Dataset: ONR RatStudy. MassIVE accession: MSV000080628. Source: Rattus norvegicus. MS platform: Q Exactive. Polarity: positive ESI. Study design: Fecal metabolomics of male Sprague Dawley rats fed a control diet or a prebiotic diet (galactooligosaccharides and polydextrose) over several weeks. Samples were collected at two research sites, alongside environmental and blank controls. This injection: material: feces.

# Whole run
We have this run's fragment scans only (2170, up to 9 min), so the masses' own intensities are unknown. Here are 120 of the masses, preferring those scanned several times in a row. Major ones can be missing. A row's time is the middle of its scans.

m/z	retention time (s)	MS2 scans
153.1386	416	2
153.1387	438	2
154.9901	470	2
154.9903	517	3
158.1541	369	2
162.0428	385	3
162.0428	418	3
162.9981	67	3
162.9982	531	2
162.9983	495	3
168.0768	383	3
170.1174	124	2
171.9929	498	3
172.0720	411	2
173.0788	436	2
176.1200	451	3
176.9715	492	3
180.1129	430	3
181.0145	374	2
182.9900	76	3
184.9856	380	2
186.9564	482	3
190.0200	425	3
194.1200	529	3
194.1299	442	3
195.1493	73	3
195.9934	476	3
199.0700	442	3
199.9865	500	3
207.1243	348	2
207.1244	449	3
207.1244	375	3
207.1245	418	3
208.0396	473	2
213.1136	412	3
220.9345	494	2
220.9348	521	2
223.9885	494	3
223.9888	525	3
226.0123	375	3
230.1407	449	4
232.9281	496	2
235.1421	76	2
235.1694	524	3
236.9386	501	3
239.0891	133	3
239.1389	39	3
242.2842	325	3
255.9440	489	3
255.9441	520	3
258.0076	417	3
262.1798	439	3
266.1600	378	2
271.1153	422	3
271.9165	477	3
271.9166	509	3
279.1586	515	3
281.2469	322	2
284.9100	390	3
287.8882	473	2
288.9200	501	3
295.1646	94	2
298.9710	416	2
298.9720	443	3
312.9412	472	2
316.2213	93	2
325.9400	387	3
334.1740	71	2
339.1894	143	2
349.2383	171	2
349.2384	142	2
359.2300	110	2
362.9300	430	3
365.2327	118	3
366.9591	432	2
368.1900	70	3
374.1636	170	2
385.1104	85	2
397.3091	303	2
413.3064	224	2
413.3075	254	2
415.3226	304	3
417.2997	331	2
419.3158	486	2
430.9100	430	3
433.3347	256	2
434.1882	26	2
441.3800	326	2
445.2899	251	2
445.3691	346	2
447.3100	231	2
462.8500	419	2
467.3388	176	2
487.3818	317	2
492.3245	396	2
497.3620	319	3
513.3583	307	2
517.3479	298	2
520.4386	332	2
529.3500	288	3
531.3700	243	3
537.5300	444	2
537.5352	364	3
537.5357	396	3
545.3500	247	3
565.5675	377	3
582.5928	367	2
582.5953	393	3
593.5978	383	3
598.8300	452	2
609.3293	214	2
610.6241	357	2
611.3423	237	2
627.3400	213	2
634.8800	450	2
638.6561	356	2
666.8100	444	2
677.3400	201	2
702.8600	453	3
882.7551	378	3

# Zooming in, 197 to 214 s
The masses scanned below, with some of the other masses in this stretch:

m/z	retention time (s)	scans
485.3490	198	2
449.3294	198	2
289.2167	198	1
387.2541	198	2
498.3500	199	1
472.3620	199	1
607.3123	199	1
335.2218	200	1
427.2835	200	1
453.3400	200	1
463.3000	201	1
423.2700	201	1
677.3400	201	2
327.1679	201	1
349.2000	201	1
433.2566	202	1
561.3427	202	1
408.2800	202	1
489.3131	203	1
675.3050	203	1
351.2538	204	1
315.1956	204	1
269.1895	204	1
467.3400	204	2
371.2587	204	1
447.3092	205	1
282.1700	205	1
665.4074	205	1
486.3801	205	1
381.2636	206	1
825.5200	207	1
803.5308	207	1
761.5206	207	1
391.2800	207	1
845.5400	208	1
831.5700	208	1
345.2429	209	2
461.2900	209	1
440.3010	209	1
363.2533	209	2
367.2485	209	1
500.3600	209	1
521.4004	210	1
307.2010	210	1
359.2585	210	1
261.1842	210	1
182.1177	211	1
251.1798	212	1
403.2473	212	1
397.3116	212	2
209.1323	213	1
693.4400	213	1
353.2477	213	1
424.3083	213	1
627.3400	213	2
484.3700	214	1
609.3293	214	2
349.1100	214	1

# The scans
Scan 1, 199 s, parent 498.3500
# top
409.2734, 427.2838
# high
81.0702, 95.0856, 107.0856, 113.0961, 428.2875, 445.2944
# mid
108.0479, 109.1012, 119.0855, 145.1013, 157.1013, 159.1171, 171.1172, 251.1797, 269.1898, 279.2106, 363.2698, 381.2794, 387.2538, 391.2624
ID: Small ions: 171.1172 C13H15+, 159.1171 C12H15+, 157.1013 C12H13+, 145.1013 C11H13+, 119.0855 C9H11+, 109.1012 C8H13+, 107.0856 C8H11+, 95.0856 C7H11+, 81.0702 C6H9+. No confident formula. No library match.

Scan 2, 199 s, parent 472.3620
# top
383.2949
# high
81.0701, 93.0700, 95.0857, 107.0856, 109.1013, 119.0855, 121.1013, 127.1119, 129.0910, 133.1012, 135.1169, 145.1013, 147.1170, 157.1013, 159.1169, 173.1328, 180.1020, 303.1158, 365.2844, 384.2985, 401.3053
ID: Best ion formula, uncertain: C26H50NO6+.
Peaks:
  401.3053 = C26H41O3+
  383.2949 = C26H39O2+
  180.1020 = C10H14NO2+
  173.1328 = C13H17+
  159.1169 = C12H15+
  157.1013 = C12H13+
  147.1170 = C11H15+
  145.1013 = C11H13+
  135.1169 = C10H15+
  133.1012 = C10H13+
  129.0910 = C7H13O2+
  127.1119 = C8H15O+
  121.1013 = C9H13+
  119.0855 = C9H11+
  109.1013 = C8H13+
  107.0856 = C8H11+
  95.0857 = C7H11+
  93.0700 = C7H9+
  81.0701 = C6H9+

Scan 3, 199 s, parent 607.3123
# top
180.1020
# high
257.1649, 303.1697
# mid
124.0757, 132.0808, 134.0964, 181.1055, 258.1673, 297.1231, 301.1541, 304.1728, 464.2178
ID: Likely formula C33H42N4O7 ([M+H]+, ion C33H43N4O7+). Likely class: Tetrapyrroles and derivatives.
Peaks:
  464.2178 = C26H30N3O5+
  303.1697 = C17H23N2O3+
  301.1541 = C17H21N2O3+
  297.1231 = C17H17N2O3+
  257.1649 = C16H21N2O+
  180.1020 = C10H14NO2+
  134.0964 = C9H12N+
  132.0808 = C9H10N+
  124.0757 = C7H10NO+

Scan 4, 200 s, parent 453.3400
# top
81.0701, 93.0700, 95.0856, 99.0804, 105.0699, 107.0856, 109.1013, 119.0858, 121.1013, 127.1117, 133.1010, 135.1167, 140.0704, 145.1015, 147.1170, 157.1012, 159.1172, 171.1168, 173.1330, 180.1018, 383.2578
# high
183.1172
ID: Ion formula C30H45O3+; adduct and structure open.
Peaks:
  383.2578 = C25H35O3+ (C5H10 lost)
  183.1172 = C14H15+
  173.1330 = C13H17+
  171.1168 = C13H15+
  159.1172 = C12H15+
  157.1012 = C12H13+
  147.1170 = C11H15+
  145.1015 = C11H13+
  135.1167 = C10H15+
  133.1010 = C10H13+
  127.1117 = C8H15O+
  121.1013 = C9H13+
  119.0858 = C9H11+
  109.1013 = C8H13+
  107.0856 = C8H11+
  105.0699 = C8H9+
  99.0804 = C6H11O+
  95.0856 = C7H11+
  93.0700 = C7H9+
  81.0701 = C6H9+

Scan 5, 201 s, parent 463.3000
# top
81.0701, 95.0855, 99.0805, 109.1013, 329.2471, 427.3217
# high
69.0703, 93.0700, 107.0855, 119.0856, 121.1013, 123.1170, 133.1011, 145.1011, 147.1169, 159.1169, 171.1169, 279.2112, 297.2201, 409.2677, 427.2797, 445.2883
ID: Mass differences fit H2O to 445.2883, HCl to 427.3217, 2 H2O to 427.2797, 3 H2O to 409.2677. Small ions: 171.1169 C13H15+, 159.1169 C12H15+, 147.1169 C11H15+, 145.1011 C11H13+, 133.1011 C10H13+, 123.1170 C9H15+, 121.1013 C9H13+, 119.0856 C9H11+, 109.1013 C8H13+, 107.0855 C8H11+, 95.0855 C7H11+, 93.0700 C7H9+, 81.0701 C6H9+, 69.0703 C5H9+. Ranked ion formulas (unconfirmed): C26H43N2O3S+ 0.43. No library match.

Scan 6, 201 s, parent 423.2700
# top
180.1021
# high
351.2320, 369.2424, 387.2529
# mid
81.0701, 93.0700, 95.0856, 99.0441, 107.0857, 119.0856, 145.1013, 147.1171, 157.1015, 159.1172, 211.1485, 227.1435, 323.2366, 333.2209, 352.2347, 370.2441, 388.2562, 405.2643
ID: Small ions: 159.1172 C12H15+, 157.1015 C12H13+, 147.1171 C11H15+, 145.1013 C11H13+, 119.0856 C9H11+, 107.0857 C8H11+, 95.0856 C7H11+, 93.0700 C7H9+, 81.0701 C6H9+. No confident formula. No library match.

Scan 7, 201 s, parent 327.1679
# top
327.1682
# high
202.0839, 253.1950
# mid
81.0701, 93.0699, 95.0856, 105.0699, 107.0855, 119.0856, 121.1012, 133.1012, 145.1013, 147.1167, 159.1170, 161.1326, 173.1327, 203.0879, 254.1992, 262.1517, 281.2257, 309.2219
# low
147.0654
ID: Small ions: 173.1327 C13H17+, 161.1326 C12H17+, 159.1170 C12H15+, 147.1167 C11H15+, 145.1013 C11H13+, 133.1012 C10H13+, 121.1012 C9H13+, 119.0856 C9H11+, 107.0855 C8H11+, 105.0699 C8H9+, 95.0856 C7H11+, 93.0699 C7H9+, 81.0701 C6H9+. No confident formula. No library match.

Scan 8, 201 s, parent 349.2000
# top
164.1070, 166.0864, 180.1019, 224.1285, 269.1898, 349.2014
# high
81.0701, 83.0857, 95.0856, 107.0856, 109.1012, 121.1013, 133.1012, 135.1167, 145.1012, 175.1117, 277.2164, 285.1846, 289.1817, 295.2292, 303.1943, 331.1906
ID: Best ion formula, uncertain: C20H29O5+.
Peaks:
  349.2014 = precursor
  331.1906 = C20H27O4+ (H2O lost)
  303.1943 = C19H27O3+ (CH2O2 lost)
  289.1817 = C18H25O3+ (C2H4O2 lost)
  285.1846 = C19H25O2+ (CH2O2 + H2O lost)
  277.2164 = C18H29O2+ (C2O3 lost)
  269.1898 = C19H25O+ (CH4O4 lost)
  175.1117 = C12H15O+
  145.1012 = C11H13+
  135.1167 = C10H15+
  133.1012 = C10H13+
  121.1013 = C9H13+
  109.1012 = C8H13+
  107.0856 = C8H11+
  95.0856 = C7H11+
  83.0857 = C6H11+
  81.0701 = C6H9+

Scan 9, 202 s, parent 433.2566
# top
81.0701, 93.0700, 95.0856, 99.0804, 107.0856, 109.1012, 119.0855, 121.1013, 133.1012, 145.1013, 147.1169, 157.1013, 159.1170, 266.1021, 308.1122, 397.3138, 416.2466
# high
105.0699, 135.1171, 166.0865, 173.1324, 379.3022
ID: Ion formula C25H37O6+; adduct and structure open.
Peaks:
  173.1324 = C13H17+
  159.1170 = C12H15+
  157.1013 = C12H13+
  147.1169 = C11H15+
  145.1013 = C11H13+
  135.1171 = C10H15+
  133.1012 = C10H13+
  121.1013 = C9H13+
  119.0855 = C9H11+
  109.1012 = C8H13+
  107.0856 = C8H11+
  105.0699 = C8H9+
  99.0804 = C6H11O+
  95.0856 = C7H11+
  93.0700 = C7H9+
  81.0701 = C6H9+

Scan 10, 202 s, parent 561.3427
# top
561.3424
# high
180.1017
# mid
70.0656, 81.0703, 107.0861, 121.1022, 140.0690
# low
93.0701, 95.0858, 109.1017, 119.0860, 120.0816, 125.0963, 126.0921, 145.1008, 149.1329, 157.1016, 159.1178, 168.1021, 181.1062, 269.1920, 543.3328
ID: Mass differences fit H2O to 543.3328. Small ions: 159.1178 C12H15+, 157.1016 C12H13+, 149.1329 C11H17+, 145.1008 C11H13+, 126.0921 C7H12NO+, 121.1022 C9H13+, 120.0816 C8H10N+, 119.0860 C9H11+, 109.1017 C8H13+, 107.0861 C8H11+, 95.0858 C7H11+, 93.0701 C7H9+, 81.0703 C6H9+, 70.0656 C4H8N+. Commonly read as 70.0656 (proline immonium), though other structures fit. Ranked ion formulas (unconfirmed): C33H45N4O4+ 0.11. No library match.

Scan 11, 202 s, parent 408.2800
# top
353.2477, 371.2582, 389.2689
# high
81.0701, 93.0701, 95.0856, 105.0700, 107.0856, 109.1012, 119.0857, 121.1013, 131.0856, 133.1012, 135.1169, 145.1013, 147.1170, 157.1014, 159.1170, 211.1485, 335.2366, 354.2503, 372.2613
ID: Likely formula C24H38O5 ([M+H]+, ion C24H39O5+). The selected precursor is its M+1 isotope peak.

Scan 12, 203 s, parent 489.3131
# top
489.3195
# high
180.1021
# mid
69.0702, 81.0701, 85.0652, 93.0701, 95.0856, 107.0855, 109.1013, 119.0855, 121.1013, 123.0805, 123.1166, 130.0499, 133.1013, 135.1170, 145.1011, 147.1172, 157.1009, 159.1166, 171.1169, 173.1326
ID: Small ions: 173.1326 C13H17+, 171.1169 C13H15+, 159.1166 C12H15+, 157.1009 C12H13+, 147.1172 C11H15+, 145.1011 C11H13+, 135.1170 C10H15+, 133.1013 C10H13+, 130.0499 C5H8NO3+, 123.1166 C9H15+, 121.1013 C9H13+, 119.0855 C9H11+, 109.1013 C8H13+, 107.0855 C8H11+, 95.0856 C7H11+, 93.0701 C7H9+, 85.0652 C5H9O+, 81.0701 C6H9+, 69.0702 C5H9+. No confident formula. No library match.

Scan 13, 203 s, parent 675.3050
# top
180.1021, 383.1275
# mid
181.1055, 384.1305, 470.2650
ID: Best ion formula, uncertain: C34H44N4NaO9+. This ion alone may not settle the call.
Peaks:
  180.1021 = C10H14NO2+

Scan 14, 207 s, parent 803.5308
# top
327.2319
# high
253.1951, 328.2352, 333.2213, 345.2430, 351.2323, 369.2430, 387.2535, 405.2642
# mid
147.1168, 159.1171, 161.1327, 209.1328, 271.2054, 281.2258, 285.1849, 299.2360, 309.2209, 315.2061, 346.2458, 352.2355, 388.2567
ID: Small ions: 161.1327 C12H17+, 159.1171 C12H15+, 147.1168 C11H15+. No confident formula. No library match.

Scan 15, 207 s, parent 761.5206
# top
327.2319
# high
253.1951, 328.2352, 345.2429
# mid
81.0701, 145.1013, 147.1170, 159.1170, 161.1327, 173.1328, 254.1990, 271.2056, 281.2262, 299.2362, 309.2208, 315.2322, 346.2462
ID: Best ion formula, uncertain: C44H73O10+.
Peaks:
  345.2429 = C22H33O3+
  327.2319 = C22H31O2+
  315.2322 = C21H31O2+
  309.2208 = C22H29O+
  299.2362 = C21H31O+
  281.2262 = C21H29+
  271.2056 = C19H27O+
  253.1951 = C19H25+
  173.1328 = C13H17+
  161.1327 = C12H17+
  159.1170 = C12H15+
  147.1170 = C11H15+
  145.1013 = C11H13+
  81.0701 = C6H9+

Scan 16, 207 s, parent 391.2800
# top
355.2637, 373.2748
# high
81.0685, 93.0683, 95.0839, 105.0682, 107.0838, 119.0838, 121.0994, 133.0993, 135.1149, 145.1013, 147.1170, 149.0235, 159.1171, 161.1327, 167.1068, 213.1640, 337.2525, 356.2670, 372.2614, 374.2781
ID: Small ions: 161.1327 C12H17+, 159.1171 C12H15+, 147.1170 C11H15+, 145.1013 C11H13+. No confident formula. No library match.

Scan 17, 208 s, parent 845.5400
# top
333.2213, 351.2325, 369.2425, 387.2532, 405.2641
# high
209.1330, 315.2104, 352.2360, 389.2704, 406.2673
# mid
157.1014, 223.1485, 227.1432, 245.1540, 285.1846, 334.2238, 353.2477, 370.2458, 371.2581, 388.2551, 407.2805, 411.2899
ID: Ion formula C48H77O12+; adduct and structure open.
Peaks:
  411.2899 = C27H39O3+
  407.2805 = C24H39O5+
  405.2641 = C24H37O5+
  389.2704 = C24H37O4+
  387.2532 = C24H35O4+
  371.2581 = C24H35O3+
  369.2425 = C24H33O3+
  353.2477 = C24H33O2+
  351.2325 = C24H31O2+
  333.2213 = C24H29O+
  315.2104 = C24H27+
  285.1846 = C19H25O2+
  245.1540 = C16H21O2+
  227.1432 = C16H19O+
  223.1485 = C17H19+
  209.1330 = C16H17+
  157.1014 = C12H13+

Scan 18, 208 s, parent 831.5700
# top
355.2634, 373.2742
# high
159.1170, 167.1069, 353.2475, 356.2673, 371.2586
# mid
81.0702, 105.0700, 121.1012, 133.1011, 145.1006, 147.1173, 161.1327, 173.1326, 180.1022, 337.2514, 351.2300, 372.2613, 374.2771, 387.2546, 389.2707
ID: Small ions: 173.1326 C13H17+, 161.1327 C12H17+, 159.1170 C12H15+, 147.1173 C11H15+, 145.1006 C11H13+, 133.1011 C10H13+, 121.1012 C9H13+, 105.0700 C8H9+, 81.0702 C6H9+. No confident formula. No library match.

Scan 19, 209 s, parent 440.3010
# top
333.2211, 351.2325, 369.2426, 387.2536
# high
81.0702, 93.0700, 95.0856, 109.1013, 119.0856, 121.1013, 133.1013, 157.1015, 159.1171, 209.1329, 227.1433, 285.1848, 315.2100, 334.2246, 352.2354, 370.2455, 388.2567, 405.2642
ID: Likely formula C24H38O6 ([M+NH4]+, ion C24H42NO6+).
Candidates for C24H38O6 [M+NH4]+, with the chance of each:
  CC(CCC(=O)O)C1CCC2C3C(O)C(=O)C4CC(O)CCC4(C)C3CC(O)C12C: 9%
  Monoketocholic acid, CC(CCC(=O)O)C1CCC2C3C(O)CC4CC(O)CC(=O)C4(C)C3CC(O)C12C: 7%
  CC(CCC(=O)O)C1CCC2C3C(O)CC4CC(=O)C(O)CC4(C)C3CC(O)C12C: 7%
  other: 77%
Peaks:
  405.2642 = C24H37O5+ (H2O + NH3 lost)
  387.2536 = C24H35O4+ (2 H2O + NH3 lost)
  369.2426 = C24H33O3+
  351.2325 = C24H31O2+
  227.1433 = C16H19O+
  209.1329 = C16H17+
  159.1171 = C12H15+
  157.1015 = C12H13+
  133.1013 = C10H13+
  121.1013 = C9H13+
  119.0856 = C9H11+
  109.1013 = C8H13+
  95.0856 = C7H11+
  93.0700 = C7H9+
  81.0702 = C6H9+

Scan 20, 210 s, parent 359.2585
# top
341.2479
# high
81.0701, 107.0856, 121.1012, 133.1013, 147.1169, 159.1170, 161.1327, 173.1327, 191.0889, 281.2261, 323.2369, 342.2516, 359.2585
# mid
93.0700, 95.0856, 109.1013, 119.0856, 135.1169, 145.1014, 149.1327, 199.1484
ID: Level 3: related to the [M+H-2H2O]+ ion of Muricholic acid, CC(CCC(=O)O)C1CCC2C3C(O)C(O)C4CC(O)CCC4(C)C3CCC12C, with -CH2 (-14.0157 Da). Ion formula C23H35O3+. The scaffold is a hypothesis.
Peaks:
  359.2585 = precursor
  341.2479 = C23H33O2+ (H2O lost)
  323.2369 = C23H31O+ (2 H2O lost)
  199.1484 = C15H19+
  173.1327 = C13H17+
  161.1327 = C12H17+
  159.1170 = C12H15+
  149.1327 = C11H17+
  147.1169 = C11H15+
  145.1014 = C11H13+
  135.1169 = C10H15+
  133.1013 = C10H13+
  121.1012 = C9H13+
  119.0856 = C9H11+
  109.1013 = C8H13+
  107.0856 = C8H11+
  95.0856 = C7H11+
  93.0700 = C7H9+
  81.0701 = C6H9+

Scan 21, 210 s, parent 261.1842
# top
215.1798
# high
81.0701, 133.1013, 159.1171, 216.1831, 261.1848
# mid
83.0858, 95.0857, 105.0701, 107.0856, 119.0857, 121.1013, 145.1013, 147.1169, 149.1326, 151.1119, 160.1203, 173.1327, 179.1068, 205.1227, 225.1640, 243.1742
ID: Likely formula C17H24O2 ([M+H]+, ion C17H25O2+).
Peaks:
  261.1848 = precursor
  243.1742 = C17H23O+ (H2O lost)
  225.1640 = C17H21+ (2 H2O lost)
  215.1798 = C16H23+ (CH2O2 lost)
  205.1227 = C13H17O2+ (C4H8 lost)
  179.1068 = C11H15O2+ (C6H10 lost)
  173.1327 = C13H17+ (C4H8O2 lost)
  159.1171 = C12H15+
  151.1119 = C10H15O+
  149.1326 = C11H17+
  147.1169 = C11H15+
  145.1013 = C11H13+
  133.1013 = C10H13+
  121.1013 = C9H13+
  119.0857 = C9H11+
  107.0856 = C8H11+
  105.0701 = C8H9+
  95.0857 = C7H11+
  83.0858 = C6H11+
  81.0701 = C6H9+

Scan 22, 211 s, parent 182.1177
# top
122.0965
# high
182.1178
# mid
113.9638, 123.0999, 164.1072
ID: Likely formula C10H15NO2 ([M+H]+, ion C10H16NO2+).
Candidates for C10H15NO2 [M+H]+, with the chance of each:
  3-(2,4,5-trimethyl-1H-pyrrol-3-yl)propanoic acid, Cc1[nH]c(C)c(CCC(=O)O)c1C: 13%
  3-(3,4,5-trimethyl-1H-pyrrol-2-yl)propanoic acid, Cc1[nH]c(CCC(=O)O)c(C)c1C: 6%
  other: 81%
Peaks:
  182.1178 = precursor
  164.1072 = C10H14NO+ (H2O lost)
  122.0965 = C8H12N+ (C2H4O2 lost)

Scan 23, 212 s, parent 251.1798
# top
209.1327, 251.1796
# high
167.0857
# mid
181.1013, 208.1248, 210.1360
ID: Ion formula C19H23+; adduct and structure open.
Peaks:
  251.1796 = precursor
  209.1327 = C16H17+ (C3H6 lost)
  181.1013 = C14H13+ (C5H10 lost)
  167.0857 = C13H11+ (C6H12 lost)

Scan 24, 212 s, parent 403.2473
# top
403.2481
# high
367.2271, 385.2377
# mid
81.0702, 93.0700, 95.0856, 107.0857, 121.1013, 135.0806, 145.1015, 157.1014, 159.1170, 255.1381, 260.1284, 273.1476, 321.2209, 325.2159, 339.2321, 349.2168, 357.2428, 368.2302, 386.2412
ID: Ion formula C24H35O5+; adduct and structure open.
Peaks:
  403.2481 = precursor
  385.2377 = C24H33O4+ (H2O lost)
  367.2271 = C24H31O3+ (2 H2O lost)
  357.2428 = C23H33O3+ (CH2O2 lost)
  349.2168 = C24H29O2+ (3 H2O lost)
  339.2321 = C23H31O2+ (CH2O2 + H2O lost)
  325.2159 = C22H29O2+ (C2H6O3 lost)
  321.2209 = C23H29O+
  273.1476 = C17H21O3+
  255.1381 = C17H19O2+
  159.1170 = C12H15+
  157.1014 = C12H13+
  145.1015 = C11H13+
  135.0806 = C9H11O+
  121.1013 = C9H13+
  107.0857 = C8H11+
  95.0856 = C7H11+
  93.0700 = C7H9+
  81.0702 = C6H9+

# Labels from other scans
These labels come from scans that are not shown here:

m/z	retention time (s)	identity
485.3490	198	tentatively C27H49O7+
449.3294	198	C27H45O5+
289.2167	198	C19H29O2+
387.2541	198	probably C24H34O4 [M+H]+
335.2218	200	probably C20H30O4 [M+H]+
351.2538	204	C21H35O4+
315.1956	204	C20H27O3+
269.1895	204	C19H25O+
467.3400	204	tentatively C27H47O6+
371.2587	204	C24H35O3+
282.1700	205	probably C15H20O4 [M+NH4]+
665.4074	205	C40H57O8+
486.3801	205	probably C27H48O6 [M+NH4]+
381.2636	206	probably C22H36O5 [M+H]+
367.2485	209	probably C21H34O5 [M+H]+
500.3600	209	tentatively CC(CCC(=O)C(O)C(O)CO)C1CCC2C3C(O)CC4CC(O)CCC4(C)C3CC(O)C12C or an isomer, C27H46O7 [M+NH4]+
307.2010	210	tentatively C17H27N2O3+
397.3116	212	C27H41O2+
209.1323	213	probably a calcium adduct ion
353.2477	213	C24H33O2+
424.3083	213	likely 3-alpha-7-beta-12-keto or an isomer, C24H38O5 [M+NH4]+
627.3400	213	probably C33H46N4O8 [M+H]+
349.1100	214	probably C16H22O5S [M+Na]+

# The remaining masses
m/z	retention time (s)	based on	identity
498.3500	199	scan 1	no label
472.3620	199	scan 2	tentatively C26H50NO6+
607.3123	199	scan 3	probably C33H42N4O7 [M+H]+
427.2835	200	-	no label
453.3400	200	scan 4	C30H45O3+
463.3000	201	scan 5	no label
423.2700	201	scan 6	no label
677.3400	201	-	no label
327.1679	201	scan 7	no label
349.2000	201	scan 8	tentatively C20H29O5+
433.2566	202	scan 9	C25H37O6+
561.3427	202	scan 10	no label
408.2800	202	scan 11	perhaps an isotope peak of C24H39O5+
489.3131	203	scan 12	no label
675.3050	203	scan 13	tentatively C34H44N4NaO9+
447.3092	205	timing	probably [M+H-2H2O]+ of the molecule that gives 500.3600 (C27H46O7)
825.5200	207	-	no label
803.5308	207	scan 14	no label
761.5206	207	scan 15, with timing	probably [2M+H]+ of the molecule that gives 381.2636 (C22H36O5)
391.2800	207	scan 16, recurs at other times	no label (perhaps background, or a peak's tail)
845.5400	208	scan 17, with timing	probably [2M+H]+ of the molecule that gives 440.3010 (C24H38O6)
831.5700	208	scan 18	no label
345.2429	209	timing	probably [M+H-2H2O]+ of the molecule that gives 381.2636 (C22H36O5)
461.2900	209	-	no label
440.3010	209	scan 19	probably C24H38O6 [M+NH4]+
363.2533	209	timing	probably [M+H-H2O]+ of the molecule that gives 381.2636 (C22H36O5)
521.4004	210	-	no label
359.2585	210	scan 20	C23H35O3+
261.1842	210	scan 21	probably C17H24O2 [M+H]+
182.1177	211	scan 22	probably C10H15NO2 [M+H]+
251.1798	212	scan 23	C19H23+
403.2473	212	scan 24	C24H35O5+
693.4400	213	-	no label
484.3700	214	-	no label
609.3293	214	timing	probably [M+H-H2O]+ of the molecule that gives 627.3400 (C33H46N4O8)

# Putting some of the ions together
- At 206 s, 4 masses probably come from one molecule, C22H36O5: 381.2636 [M+H]+, 363.2533 [M+H-H2O]+, 345.2429 [M+H-2H2O]+ and 761.5206 [2M+H]+.
- At 209 s, 2 masses probably come from one molecule, C24H38O6: 440.3010 [M+NH4]+ and 845.5400 [2M+H]+.
- At 209 s, 2 masses probably come from one molecule, tentatively CC(CCC(=O)C(O)C(O)CO)C1CCC2C3C(O)CC4CC(O)CCC4(C)C3CC(O)C12C or an isomer (C27H46O7): 500.3600 [M+NH4]+ and 447.3092 [M+H-2H2O]+.
- At 213 s, 2 masses probably come from one molecule, C33H46N4O8: 627.3400 [M+H]+ and 609.3293 [M+H-H2O]+.